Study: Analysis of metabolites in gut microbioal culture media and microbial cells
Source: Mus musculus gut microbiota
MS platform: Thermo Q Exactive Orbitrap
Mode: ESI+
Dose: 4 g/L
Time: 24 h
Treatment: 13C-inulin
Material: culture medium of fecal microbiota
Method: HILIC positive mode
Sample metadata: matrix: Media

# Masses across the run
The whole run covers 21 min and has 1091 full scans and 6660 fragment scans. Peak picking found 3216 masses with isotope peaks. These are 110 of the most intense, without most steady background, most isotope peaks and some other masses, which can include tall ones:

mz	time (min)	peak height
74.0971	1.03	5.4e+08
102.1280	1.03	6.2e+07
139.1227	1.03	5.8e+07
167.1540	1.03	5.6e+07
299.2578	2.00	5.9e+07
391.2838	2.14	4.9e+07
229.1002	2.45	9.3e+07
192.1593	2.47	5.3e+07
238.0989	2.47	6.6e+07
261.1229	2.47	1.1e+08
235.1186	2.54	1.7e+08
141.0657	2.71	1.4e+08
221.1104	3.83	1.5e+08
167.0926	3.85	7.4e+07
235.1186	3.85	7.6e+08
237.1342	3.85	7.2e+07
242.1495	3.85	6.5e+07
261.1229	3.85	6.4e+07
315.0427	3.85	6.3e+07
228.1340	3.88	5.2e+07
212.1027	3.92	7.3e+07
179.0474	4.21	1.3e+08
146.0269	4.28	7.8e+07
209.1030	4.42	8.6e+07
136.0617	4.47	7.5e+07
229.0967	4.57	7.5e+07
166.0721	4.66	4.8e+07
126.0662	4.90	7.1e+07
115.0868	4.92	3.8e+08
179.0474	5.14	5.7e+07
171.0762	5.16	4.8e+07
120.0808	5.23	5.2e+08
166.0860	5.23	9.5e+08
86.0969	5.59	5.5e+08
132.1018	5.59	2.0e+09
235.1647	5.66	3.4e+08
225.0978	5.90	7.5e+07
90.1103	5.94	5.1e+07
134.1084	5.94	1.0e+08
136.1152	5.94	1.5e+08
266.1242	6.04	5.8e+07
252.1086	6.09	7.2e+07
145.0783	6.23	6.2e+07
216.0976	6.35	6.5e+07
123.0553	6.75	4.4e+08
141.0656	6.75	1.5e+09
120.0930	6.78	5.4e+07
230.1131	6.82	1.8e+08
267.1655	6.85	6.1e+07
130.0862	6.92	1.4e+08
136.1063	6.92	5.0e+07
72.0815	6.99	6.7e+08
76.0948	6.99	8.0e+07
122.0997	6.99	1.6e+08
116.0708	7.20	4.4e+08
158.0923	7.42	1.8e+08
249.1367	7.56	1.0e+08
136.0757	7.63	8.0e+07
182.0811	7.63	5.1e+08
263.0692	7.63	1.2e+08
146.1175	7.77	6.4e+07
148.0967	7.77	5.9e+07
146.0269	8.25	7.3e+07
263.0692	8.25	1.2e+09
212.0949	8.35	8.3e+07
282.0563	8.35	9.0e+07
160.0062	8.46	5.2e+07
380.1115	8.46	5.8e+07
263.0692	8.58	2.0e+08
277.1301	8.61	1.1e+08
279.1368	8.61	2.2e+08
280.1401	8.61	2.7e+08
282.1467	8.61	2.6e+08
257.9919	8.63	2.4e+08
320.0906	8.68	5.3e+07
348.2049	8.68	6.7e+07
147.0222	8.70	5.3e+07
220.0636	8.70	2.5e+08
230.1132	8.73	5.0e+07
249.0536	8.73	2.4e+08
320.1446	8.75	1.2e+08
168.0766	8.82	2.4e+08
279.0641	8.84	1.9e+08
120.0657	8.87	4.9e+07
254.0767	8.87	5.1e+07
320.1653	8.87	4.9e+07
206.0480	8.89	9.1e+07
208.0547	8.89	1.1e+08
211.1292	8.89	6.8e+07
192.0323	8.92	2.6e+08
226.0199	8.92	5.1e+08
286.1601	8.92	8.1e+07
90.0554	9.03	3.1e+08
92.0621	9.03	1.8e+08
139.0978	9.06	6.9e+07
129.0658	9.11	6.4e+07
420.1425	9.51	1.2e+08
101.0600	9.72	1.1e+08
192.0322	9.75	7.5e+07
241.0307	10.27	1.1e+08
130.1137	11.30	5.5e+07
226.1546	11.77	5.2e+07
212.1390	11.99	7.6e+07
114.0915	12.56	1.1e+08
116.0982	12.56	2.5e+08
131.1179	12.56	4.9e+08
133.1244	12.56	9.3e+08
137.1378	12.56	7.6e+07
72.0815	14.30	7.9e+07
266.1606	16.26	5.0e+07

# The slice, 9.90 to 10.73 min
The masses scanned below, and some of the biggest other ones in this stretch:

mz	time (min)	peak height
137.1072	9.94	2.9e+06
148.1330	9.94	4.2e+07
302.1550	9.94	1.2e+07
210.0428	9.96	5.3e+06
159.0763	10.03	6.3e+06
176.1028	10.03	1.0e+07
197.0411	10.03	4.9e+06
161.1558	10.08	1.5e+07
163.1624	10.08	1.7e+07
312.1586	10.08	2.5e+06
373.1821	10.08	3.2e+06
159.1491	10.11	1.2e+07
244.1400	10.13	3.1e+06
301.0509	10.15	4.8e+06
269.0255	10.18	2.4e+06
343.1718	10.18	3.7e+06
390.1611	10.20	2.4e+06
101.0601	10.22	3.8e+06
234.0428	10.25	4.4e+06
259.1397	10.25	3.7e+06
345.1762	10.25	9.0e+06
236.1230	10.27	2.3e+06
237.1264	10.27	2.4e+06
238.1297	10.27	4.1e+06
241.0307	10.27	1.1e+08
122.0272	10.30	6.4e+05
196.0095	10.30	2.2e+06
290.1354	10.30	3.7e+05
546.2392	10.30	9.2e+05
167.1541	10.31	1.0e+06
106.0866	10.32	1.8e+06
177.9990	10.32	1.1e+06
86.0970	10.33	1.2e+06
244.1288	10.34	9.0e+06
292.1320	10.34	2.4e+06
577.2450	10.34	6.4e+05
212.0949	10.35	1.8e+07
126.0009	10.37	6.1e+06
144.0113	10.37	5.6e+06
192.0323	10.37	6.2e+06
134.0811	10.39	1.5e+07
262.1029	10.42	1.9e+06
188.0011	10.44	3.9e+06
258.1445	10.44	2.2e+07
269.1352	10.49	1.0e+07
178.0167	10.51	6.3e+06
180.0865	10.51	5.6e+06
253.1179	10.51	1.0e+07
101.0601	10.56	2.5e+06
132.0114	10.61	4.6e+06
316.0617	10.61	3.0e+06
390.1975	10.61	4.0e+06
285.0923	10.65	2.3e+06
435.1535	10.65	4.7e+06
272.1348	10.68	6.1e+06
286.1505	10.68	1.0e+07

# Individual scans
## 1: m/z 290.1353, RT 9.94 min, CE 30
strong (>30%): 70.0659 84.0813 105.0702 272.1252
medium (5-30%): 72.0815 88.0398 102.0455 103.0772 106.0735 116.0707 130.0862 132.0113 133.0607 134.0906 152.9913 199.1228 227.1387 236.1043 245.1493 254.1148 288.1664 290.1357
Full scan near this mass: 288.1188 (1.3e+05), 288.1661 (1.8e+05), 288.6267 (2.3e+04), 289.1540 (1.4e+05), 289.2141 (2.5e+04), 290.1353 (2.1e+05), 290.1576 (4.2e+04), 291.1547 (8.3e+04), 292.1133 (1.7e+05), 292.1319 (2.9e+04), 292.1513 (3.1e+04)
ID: Tentative composition C11H20N3O6+. This ion alone may not settle the call. Confidence 0.52.
Fragment ions: 290.1357: C11H20N3O6+ (precursor) | 272.1252: C11H18N3O5+ loss of H2O | 254.1148: C11H16N3O4+ loss of 2 H2O | 133.0607: C4H9N2O3+ | 130.0862: C6H12NO2+ | 116.0707: C5H10NO2+ | 105.0702: C8H9+ | 102.0455: C8H6+• | 88.0398: C3H6NO2+ | 84.0813: C5H10N+ | 72.0815: C4H10N+ | 70.0659: C4H8N+

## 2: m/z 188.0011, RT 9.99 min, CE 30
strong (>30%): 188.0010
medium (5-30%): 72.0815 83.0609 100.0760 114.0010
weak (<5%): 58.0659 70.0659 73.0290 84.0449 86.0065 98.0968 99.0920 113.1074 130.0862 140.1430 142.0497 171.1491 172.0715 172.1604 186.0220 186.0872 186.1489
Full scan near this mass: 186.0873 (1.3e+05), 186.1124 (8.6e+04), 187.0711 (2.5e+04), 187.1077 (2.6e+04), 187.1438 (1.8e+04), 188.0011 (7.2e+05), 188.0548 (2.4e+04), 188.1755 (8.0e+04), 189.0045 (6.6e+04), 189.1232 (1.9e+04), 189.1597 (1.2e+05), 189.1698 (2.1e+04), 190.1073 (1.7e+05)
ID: Tentative composition C6H6NO4S+. A better scan would help confirm this.

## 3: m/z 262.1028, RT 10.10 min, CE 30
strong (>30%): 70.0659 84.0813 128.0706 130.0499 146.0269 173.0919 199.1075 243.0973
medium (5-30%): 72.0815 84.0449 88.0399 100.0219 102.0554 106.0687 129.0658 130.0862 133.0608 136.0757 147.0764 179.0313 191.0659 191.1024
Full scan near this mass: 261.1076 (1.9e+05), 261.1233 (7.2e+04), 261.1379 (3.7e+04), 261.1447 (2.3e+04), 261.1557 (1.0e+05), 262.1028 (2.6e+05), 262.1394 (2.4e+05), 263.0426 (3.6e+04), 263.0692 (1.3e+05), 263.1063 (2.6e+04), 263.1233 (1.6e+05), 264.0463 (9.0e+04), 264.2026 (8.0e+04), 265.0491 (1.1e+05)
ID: Tentative composition C9H16N3O6+. Confidence 0.60.
Ranked candidates for C9H15N3O6 [M+H]+: aspartylglutamine, NC(=O)CCC(NC(=O)C(N)CC(=O)O)C(=O)O 0.15 | gamma-Glutamylasparagine, NC(=O)CC(NC(=O)CCC(N)C(=O)O)C(=O)O 0.07 | Aspartyl-Gamma-glutamate, NC(CCC(=O)NC(=O)C(N)CC(=O)O)C(=O)O 0.05 | not listed 0.73
Fragment ions: 191.1024: C7H15N2O4+ loss of C2HNO2 | 191.0659: C6H11N2O5+ loss of C3H5NO | 173.0919: C7H13N2O3+ loss of C2H3NO3 | 147.0764: C5H11N2O3+ | 136.0757: C8H10NO+ | 133.0608: C4H9N2O3+ | 130.0862: C6H12NO2+ | 130.0499: C5H8NO3+ | 129.0658: C5H9N2O2+ | 128.0706: C6H10NO2+ | 102.0554: C4H8NO2+ | 88.0399: C3H6NO2+ | 84.0813: C5H10N+ | 84.0449: C4H6NO+ | 72.0815: C4H10N+ | 70.0659: C4H8N+

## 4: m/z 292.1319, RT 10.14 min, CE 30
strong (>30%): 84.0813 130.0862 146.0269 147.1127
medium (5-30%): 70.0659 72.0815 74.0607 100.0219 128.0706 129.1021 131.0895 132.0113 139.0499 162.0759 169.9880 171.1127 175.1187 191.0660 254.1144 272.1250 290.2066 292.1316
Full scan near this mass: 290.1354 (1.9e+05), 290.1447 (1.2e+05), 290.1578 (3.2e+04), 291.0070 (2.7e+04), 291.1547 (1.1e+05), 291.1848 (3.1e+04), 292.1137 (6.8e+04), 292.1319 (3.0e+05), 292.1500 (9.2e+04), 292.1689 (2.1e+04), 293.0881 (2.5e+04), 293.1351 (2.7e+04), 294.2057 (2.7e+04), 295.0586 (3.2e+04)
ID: Likely formula C11H21N3O4S ([M+H]+, ion C11H22N3O4S+). Confidence 0.76. Class: Carboxylic acids and derivatives.
Fragment ions: 292.1316: C11H22N3O4S+ (precursor) | 171.1127: C8H15N2O2+ | 162.0759: C6H12NO4+ | 147.1127: C6H15N2O2+ | 146.0269: C5H8NO2S+ | 139.0499: C6H7N2O2+ | 132.0113: C4H6NO2S+ | 130.0862: C6H12NO2+ | 129.1021: C6H13N2O+ | 128.0706: C6H10NO2+ | 100.0219: C4H6NS+ | 84.0813: C5H10N+ | 74.0607: C3H8NO+ | 72.0815: C4H10N+ | 70.0659: C4H8N+

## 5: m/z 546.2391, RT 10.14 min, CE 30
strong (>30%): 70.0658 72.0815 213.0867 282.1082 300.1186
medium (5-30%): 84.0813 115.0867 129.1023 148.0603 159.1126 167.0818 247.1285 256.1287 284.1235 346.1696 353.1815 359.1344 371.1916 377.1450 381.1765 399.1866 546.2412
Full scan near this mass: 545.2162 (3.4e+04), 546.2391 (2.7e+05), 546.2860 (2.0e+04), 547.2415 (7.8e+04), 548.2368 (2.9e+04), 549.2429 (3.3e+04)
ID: Tentative composition C22H36N5O11+. This spectrum alone may not be enough to confirm it. Confidence 0.80.
Ranked candidates for C22H35N5O11 [M+H]+: CC(C)C(NC(=O)C(N)CC(=O)O)C(=O)N1CCCC1C(=O)NC(CO)C(=O)NC(CCC(=O)O)C(=O)O (in silico) 0.15 | not listed 0.85
Fragment ions: 546.2412: C22H36N5O11+ (precursor) | 377.1450: C16H25O10+ | 359.1344: C16H23O9+ | 300.1186: C12H18N3O6+ | 284.1235: C12H18N3O5+ | 282.1082: C12H16N3O5+ | 256.1287: C11H18N3O4+ | 247.1285: C10H19N2O5+ | 213.0867: C9H13N2O4+ | 167.0818: C8H11N2O2+ | 159.1126: C7H15N2O2+ | 148.0603: C5H10NO4+ | 129.1023: C6H13N2O+ | 115.0867: C5H11N2O+ | 84.0813: C5H10N+ | 72.0815: C4H10N+ | 70.0658: C4H8N+

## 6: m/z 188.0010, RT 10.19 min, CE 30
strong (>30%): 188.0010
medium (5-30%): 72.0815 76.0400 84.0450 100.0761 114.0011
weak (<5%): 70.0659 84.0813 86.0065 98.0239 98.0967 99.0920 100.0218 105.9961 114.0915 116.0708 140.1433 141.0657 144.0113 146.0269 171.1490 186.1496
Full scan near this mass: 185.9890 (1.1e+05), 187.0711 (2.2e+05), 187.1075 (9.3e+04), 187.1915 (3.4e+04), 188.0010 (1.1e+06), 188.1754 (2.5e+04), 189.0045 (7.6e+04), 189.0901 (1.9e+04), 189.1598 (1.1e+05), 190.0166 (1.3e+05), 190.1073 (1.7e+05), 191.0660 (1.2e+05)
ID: Tentative composition C6H6NO4S+. A better scan would help confirm this. Confidence 0.79.
Fragment ions: 188.0010: C6H6NO4S+ (precursor) | 144.0113: C5H6NO2S+ loss of CO2 | 114.0011: C4H4NOS+ loss of C2H2O3 | 105.9961: C2H4NO2S+ loss of C4H2O2 | 100.0218: C4H6NS+ loss of C2O4 | 98.0239: C4H4NO2+ loss of C2H2O2S | 86.0065: C3H4NS+ | 84.0450: C4H6NO+

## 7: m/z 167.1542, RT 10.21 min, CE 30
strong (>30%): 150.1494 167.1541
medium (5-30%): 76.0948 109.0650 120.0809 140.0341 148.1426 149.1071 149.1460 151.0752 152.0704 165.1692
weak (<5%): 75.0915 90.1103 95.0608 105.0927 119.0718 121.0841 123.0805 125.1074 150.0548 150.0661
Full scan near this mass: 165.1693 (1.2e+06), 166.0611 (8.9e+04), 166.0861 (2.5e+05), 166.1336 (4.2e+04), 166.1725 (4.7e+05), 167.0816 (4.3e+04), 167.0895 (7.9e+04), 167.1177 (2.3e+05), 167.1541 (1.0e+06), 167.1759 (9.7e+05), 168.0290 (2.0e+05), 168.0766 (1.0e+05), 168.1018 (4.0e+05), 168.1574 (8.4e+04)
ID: Tentative composition C10H19N2+. This spectrum alone may not be enough to confirm it. The spectrum may be mixed.

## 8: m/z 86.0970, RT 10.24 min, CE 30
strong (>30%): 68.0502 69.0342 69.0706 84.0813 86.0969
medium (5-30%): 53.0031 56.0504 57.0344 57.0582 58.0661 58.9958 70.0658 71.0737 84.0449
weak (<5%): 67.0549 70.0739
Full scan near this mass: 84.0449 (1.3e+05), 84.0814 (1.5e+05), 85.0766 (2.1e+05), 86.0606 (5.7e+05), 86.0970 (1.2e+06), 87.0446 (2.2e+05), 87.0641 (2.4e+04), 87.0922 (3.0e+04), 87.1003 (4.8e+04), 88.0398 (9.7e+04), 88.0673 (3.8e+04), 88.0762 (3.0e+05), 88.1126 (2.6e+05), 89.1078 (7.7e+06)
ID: Likely formula C5H11N ([M+H]+, ion C5H12N+).

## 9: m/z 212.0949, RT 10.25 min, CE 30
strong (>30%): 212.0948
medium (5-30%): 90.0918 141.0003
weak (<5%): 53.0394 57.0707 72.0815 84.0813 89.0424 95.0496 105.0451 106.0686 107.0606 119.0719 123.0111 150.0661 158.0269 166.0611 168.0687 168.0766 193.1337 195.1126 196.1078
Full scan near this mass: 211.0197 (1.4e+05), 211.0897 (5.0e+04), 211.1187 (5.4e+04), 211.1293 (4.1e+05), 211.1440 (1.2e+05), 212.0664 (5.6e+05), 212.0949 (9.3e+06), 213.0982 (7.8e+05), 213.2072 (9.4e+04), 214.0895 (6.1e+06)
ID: Tentative composition C7H18NO4S+.

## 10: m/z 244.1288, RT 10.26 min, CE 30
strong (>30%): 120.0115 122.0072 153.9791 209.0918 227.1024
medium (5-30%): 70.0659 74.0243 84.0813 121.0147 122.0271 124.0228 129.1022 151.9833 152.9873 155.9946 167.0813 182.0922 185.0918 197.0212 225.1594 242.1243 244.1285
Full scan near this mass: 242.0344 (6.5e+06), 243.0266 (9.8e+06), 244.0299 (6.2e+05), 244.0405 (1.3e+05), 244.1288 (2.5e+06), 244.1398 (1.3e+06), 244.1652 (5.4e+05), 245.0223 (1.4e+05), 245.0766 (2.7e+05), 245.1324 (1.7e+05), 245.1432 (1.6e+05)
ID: Tentative composition C10H18N3O4+. A better scan would help confirm this. Much of the strong signal is not assigned to this ion. The spectrum may be mixed.

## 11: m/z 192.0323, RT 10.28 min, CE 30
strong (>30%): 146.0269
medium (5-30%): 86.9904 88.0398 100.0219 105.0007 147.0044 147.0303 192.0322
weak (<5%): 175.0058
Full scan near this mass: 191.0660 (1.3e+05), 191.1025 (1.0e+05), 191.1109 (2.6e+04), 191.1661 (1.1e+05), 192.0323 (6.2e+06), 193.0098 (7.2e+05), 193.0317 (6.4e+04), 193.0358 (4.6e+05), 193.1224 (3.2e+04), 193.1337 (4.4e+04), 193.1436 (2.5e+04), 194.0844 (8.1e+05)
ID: Level 3: related to the [M+H]+ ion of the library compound, CC(NC(CS)C(=O)O)C(=O)O, with -H2 (-2.0157 Da). Likely C6H9NO4S, observed as [M+H]+. Suggests two fewer hydrogens (one more ring or double bond). Treat the relationship as a lead only.
Fragment ions: 192.0322: C6H10NO4S+ (precursor) | 146.0269: C5H8NO2S+ loss of CH2O2 | 105.0007: C3H5O2S+ loss of C3H5NO2 | 100.0219: C4H6NS+ loss of C2H4O4 | 88.0398: C3H6NO2+ | 86.9904: C3H3OS+

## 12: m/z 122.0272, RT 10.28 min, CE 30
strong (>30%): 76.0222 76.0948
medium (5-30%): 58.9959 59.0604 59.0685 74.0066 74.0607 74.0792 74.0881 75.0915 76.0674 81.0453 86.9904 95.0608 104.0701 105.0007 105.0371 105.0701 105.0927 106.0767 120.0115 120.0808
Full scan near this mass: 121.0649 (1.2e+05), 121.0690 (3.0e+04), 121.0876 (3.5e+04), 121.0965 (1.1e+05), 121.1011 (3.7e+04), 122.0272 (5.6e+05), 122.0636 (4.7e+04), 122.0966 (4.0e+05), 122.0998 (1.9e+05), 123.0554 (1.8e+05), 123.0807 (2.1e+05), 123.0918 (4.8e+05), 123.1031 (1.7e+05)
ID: Ion formula C3H8NO2S+; adduct and structure open. Possibly formed in the source. Much of the strong signal is not assigned to this ion. The spectrum may be mixed.

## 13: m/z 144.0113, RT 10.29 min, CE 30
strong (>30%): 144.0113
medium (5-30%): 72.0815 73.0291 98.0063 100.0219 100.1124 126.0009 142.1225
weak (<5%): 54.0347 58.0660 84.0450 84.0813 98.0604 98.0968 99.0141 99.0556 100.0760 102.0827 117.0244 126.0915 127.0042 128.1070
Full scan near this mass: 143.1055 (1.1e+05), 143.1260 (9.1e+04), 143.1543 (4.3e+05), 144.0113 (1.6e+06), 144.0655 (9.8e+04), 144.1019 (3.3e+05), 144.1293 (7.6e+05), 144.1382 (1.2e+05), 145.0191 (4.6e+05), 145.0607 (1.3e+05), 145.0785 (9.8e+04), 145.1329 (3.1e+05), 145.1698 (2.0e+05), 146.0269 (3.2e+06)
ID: Appears at about the same time as scan 6, which has this ion among its fragments, so it may be a piece broken off in the ion source. Going by this scan only: Tentative composition C5H6NO2S+.

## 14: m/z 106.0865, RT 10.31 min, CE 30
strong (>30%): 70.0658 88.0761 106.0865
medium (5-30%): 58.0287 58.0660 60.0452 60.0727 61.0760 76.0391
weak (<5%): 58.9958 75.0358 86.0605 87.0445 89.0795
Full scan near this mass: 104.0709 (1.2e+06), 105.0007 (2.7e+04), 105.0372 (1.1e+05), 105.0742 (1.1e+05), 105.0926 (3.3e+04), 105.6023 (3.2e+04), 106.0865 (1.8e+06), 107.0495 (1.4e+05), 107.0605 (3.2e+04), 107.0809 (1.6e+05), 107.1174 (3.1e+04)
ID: [M+H]+ of C4H11NO2, probably Diethanolamine, OCCNCCO. Confidence 0.87. Class: Organonitrogen compounds.
Ranked candidates for C4H11NO2 [M+H]+: Diethanolamine, OCCNCCO 0.87 | not listed 0.13
Fragment ions: 106.0865: C4H12NO2+ (precursor) | 88.0761: C4H10NO+ loss of H2O | 76.0391: C2H6NO2+ loss of C2H6 | 70.0658: C4H8N+ loss of 2 H2O | 60.0452: C2H6NO+ loss of C2H6O | 58.0660: C3H8N+ loss of CH4O2 | 58.0287: C2H4NO+

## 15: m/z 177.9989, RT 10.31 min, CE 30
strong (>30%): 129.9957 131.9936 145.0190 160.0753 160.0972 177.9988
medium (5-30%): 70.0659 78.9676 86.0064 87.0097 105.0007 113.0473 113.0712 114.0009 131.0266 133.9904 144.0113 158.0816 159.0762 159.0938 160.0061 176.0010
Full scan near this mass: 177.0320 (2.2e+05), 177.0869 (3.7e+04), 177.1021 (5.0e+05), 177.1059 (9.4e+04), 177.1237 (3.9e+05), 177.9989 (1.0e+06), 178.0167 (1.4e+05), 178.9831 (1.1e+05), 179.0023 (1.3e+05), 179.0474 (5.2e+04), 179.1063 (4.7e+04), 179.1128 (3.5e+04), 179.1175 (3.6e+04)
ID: Tentative composition C5H8NO2S2+. Confidence 0.79.
Fragment ions: 177.9988: C5H8NO2S2+ (precursor) | 144.0113: C5H6NO2S+ loss of H2S | 131.9936: C4H6NS2+ loss of CH2O2 | 129.9957: C4H4NO2S+ loss of CH4S | 114.0009: C4H4NOS+ loss of CH4OS | 105.0007: C3H5O2S+ loss of C2H3NS | 86.0064: C3H4NS+ loss of C2H4O2S | 78.9676: CH3S2+ loss of C4H5NO2 | 70.0659: C4H8N+

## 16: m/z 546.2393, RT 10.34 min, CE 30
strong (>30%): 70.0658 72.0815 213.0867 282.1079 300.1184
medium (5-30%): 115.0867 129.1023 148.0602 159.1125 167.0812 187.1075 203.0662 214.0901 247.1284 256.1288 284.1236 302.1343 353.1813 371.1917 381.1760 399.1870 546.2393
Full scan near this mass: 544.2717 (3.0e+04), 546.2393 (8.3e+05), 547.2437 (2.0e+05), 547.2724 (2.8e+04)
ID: Small ions: 129.1023 C6H13N2O+, 115.0867 C5H11N2O+, 72.0815 C4H10N+, 70.0658 C4H8N+. Often a marker: 70.0658 (proline immonium); isomers are possible. Tentative formulas, best first: C22H36N5O11+, score 0.24. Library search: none.

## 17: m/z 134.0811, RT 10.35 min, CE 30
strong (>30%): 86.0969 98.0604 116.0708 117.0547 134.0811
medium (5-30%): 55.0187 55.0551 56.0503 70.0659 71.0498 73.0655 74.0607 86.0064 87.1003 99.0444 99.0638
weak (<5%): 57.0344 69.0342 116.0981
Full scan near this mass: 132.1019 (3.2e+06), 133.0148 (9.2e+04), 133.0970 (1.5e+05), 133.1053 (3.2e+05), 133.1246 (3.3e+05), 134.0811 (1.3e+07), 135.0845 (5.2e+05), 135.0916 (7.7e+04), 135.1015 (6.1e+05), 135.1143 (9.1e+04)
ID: Likely formula C5H11NO3 ([M+H]+, ion C5H12NO3+). Confidence 0.98. Class: Carboxylic acids and derivatives.
Ranked candidates for C5H11NO3 [M+H]+: 5-amino-3-hydroxypentanoic acid, NCCC(O)CC(=O)O 0.18 | 4-amino-4-hydroxy-3-methylbutanoic acid, CC(CC(=O)O)C(N)O 0.05 | not listed 0.77
Fragment ions: 134.0811: C5H12NO3+ (precursor) | 117.0547: C5H9O3+ loss of NH3 | 116.0708: C5H10NO2+ loss of H2O | 99.0444: C5H7O2+ loss of H2O + NH3 | 98.0604: C5H8NO+ loss of 2 H2O | 74.0607: C3H8NO+ loss of C2H4O2 | 73.0655: C4H9O+ loss of CH3NO2 | 71.0498: C4H7O+ loss of CH5NO2 | 70.0659: C4H8N+ loss of CH2O2 + H2O | 69.0342: C4H5O+ | 57.0344: C3H5O+ loss of C2H7NO2 | 56.0503: C3H6N+ loss of C2H6O3 | 55.0551: C4H7+ loss of CH5NO3 | 55.0187: C3H3O+

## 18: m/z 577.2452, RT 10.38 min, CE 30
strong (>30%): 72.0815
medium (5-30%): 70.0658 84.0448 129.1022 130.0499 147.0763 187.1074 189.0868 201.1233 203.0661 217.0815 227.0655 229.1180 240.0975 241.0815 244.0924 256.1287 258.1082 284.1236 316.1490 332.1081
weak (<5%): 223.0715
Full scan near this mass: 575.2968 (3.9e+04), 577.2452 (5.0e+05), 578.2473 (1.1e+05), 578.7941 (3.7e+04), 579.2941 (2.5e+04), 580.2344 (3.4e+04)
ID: Likely formula C22H36N6O12 ([M+H]+, ion C22H37N6O12+). A better scan would help confirm this. Confidence 0.85.
Fragment ions: 284.1236: C12H18N3O5+ | 258.1082: C10H16N3O5+ | 256.1287: C11H18N3O4+ | 244.0924: C9H14N3O5+ | 241.0815: C10H13N2O5+ | 240.0975: C10H14N3O4+ | 229.1180: C10H17N2O4+ | 223.0715: C10H11N2O4+ | 217.0815: C8H13N2O5+ | 203.0661: C7H11N2O5+ | 201.1233: C9H17N2O3+ | 189.0868: C7H13N2O4+ | 187.1074: C8H15N2O3+ | 147.0763: C5H11N2O3+ | 130.0499: C5H8NO3+ | 129.1022: C6H13N2O+ | 84.0448: C4H6NO+ | 72.0815: C4H10N+ | 70.0658: C4H8N+

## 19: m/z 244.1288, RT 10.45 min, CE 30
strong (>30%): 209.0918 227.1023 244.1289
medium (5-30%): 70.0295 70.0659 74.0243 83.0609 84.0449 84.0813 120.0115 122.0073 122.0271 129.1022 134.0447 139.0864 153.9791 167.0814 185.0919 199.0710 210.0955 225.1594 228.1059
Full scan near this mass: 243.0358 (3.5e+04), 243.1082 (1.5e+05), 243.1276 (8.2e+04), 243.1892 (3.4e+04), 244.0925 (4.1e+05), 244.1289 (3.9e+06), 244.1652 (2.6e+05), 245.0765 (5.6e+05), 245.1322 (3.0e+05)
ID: Ion formula C10H18N3O4+; adduct and structure open. Confidence 0.99.
Fragment ions: 244.1289: C10H18N3O4+ (precursor) | 227.1023: C10H15N2O4+ loss of NH3 | 209.0918: C10H13N2O3+ loss of H2O + NH3 | 199.0710: C8H11N2O4+ loss of C2H7N | 185.0919: C8H13N2O3+ loss of C2H5NO | 167.0814: C8H11N2O2+ loss of C2H7NO2 | 139.0864: C7H11N2O+ | 134.0447: C4H8NO4+ | 129.1022: C6H13N2O+ | 84.0813: C5H10N+ | 84.0449: C4H6NO+ | 83.0609: C4H7N2+ | 74.0243: C2H4NO2+ | 70.0659: C4H8N+ | 70.0295: C3H4NO+

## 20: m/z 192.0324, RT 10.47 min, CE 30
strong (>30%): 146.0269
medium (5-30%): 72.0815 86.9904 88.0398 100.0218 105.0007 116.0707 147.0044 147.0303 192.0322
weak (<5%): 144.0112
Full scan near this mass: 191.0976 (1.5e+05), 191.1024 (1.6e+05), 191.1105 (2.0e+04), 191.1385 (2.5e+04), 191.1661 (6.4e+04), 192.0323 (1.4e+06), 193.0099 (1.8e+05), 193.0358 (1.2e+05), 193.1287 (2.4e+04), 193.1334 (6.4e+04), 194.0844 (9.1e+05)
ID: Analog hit: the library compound | CC(NC(CS)C(=O)O)C(=O)O | [M+H]+ | delta -2.0157 | -H2. Likely C6H9NO4S, observed as [M+H]+. The formula is firmer than the structure.
Fragment ions: 192.0322: C6H10NO4S+ (precursor) | 146.0269: C5H8NO2S+ loss of CH2O2 | 105.0007: C3H5O2S+ loss of C3H5NO2 | 100.0218: C4H6NS+ loss of C2H4O4 | 88.0398: C3H6NO2+ | 86.9904: C3H3OS+

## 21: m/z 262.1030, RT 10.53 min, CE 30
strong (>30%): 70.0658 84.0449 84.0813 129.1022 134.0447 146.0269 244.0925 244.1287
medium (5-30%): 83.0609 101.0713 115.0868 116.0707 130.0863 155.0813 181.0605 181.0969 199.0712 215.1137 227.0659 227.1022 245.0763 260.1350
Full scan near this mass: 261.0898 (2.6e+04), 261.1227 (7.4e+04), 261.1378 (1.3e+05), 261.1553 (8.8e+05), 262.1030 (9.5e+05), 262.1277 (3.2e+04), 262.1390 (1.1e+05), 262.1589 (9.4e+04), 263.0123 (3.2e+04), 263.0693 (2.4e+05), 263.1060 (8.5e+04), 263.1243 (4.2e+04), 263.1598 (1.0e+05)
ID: Ion formula C9H16N3O6+; adduct and structure open. Confidence 0.99. Class: Carboxylic acids and derivatives.
Fragment ions: 245.0763: C9H13N2O6+ loss of NH3 | 244.0925: C9H14N3O5+ loss of H2O | 227.0659: C9H11N2O5+ loss of H2O + NH3 | 199.0712: C8H11N2O4+ loss of CH5NO2 | 181.0605: C8H9N2O3+ | 155.0813: C7H11N2O2+ | 134.0447: C4H8NO4+ | 130.0863: C6H12NO2+ | 129.1022: C6H13N2O+ | 116.0707: C5H10NO2+ | 115.0868: C5H11N2O+ | 101.0713: C4H9N2O+ | 84.0813: C5H10N+ | 84.0449: C4H6NO+ | 83.0609: C4H7N2+ | 70.0658: C4H8N+

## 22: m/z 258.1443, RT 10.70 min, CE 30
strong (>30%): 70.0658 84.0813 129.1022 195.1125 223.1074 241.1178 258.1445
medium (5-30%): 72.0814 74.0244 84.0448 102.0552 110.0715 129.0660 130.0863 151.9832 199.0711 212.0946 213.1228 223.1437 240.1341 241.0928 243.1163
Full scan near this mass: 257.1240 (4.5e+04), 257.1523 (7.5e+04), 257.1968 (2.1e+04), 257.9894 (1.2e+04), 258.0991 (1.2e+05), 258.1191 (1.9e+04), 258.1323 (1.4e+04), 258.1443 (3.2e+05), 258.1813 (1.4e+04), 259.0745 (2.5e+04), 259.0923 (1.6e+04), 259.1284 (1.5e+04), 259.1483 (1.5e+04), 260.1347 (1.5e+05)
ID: Tentative composition C11H20N3O4+. This ion alone may not settle the call. Confidence 0.90.
Fragment ions: 258.1445: C11H20N3O4+ (precursor) | 241.1178: C11H17N2O4+ loss of NH3 | 240.1341: C11H18N3O3+ loss of H2O | 223.1074: C11H15N2O3+ loss of H2O + NH3 | 213.1228: C10H17N2O3+ loss of CH3NO | 199.0711: C8H11N2O4+ loss of C3H9N | 195.1125: C10H15N2O2+ loss of CH5NO2 | 130.0863: C6H12NO2+ | 129.1022: C6H13N2O+ | 129.0660: C5H9N2O2+ | 110.0715: C5H8N3+ | 102.0552: C4H8NO2+ | 84.0813: C5H10N+ | 84.0448: C4H6NO+ | 74.0244: C2H4NO2+ | 72.0814: C4H10N+ | 70.0658: C4H8N+

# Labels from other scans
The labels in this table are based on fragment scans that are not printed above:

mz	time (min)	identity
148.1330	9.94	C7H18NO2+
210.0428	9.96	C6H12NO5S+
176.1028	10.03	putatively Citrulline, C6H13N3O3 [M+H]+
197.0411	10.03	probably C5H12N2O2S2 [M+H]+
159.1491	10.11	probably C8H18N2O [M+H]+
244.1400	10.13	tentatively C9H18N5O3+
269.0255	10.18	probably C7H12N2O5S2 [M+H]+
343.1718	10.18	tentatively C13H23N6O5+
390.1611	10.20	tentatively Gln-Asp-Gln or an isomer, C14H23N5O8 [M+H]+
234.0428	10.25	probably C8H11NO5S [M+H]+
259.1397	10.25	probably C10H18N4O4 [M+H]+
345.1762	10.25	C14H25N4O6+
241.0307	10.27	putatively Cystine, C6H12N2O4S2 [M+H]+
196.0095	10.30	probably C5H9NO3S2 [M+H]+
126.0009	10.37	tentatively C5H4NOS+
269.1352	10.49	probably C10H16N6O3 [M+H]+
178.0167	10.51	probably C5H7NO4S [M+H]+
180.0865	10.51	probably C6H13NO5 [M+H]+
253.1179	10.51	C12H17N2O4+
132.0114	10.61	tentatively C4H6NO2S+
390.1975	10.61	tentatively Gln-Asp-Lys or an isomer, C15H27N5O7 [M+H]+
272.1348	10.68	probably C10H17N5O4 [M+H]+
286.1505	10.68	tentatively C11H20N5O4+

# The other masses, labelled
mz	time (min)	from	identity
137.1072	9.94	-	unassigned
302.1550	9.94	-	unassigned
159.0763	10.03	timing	probably [M+H-NH3]+ of the molecule that gives 176.1028 (putatively Citrulline)
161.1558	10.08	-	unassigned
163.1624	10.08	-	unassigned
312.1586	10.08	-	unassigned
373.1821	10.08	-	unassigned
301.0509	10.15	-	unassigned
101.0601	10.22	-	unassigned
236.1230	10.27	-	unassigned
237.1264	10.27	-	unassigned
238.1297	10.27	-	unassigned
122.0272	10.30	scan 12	probably C3H8NO2S+ (the spectrum may be mixed)
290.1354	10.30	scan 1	tentatively C11H20N3O6+
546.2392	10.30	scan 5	tentatively C22H36N5O11+
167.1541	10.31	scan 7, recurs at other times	tentatively C10H19N2+ (the spectrum may be mixed) (perhaps background, or a peak's tail)
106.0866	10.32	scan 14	likely Diethanolamine, C4H11NO2 [M+H]+, usually a lab contaminant
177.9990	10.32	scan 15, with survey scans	probably an isotope peak of 176.0011, and not the ion that its scan alone suggests
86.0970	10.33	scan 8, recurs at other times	probably C5H11N [M+H]+ (perhaps background, or a peak's tail)
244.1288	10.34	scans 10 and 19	tentatively C10H18N3O4+ (the spectrum may be mixed)
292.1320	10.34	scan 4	probably C11H21N3O4S [M+H]+
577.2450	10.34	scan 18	probably C22H36N6O12 [M+H]+
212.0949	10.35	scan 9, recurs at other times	tentatively C7H18NO4S+ (perhaps background, or a peak's tail)
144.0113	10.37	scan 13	tentatively C5H6NO2S+
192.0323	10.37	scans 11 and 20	probably C6H9NO4S [M+H]+
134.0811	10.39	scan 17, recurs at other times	probably C5H11NO3 [M+H]+ (perhaps background, or a peak's tail)
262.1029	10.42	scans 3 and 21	tentatively C9H16N3O6+
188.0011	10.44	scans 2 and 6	tentatively C6H6NO4S+
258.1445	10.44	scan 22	tentatively C11H20N3O4+
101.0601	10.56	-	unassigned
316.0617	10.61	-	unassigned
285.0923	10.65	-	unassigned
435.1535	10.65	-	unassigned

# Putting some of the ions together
- At 10.03 min, 2 masses probably come from one molecule, putatively Citrulline (C6H13N3O3): 176.1028 [M+H]+ and 159.0763 [M+H-NH3]+.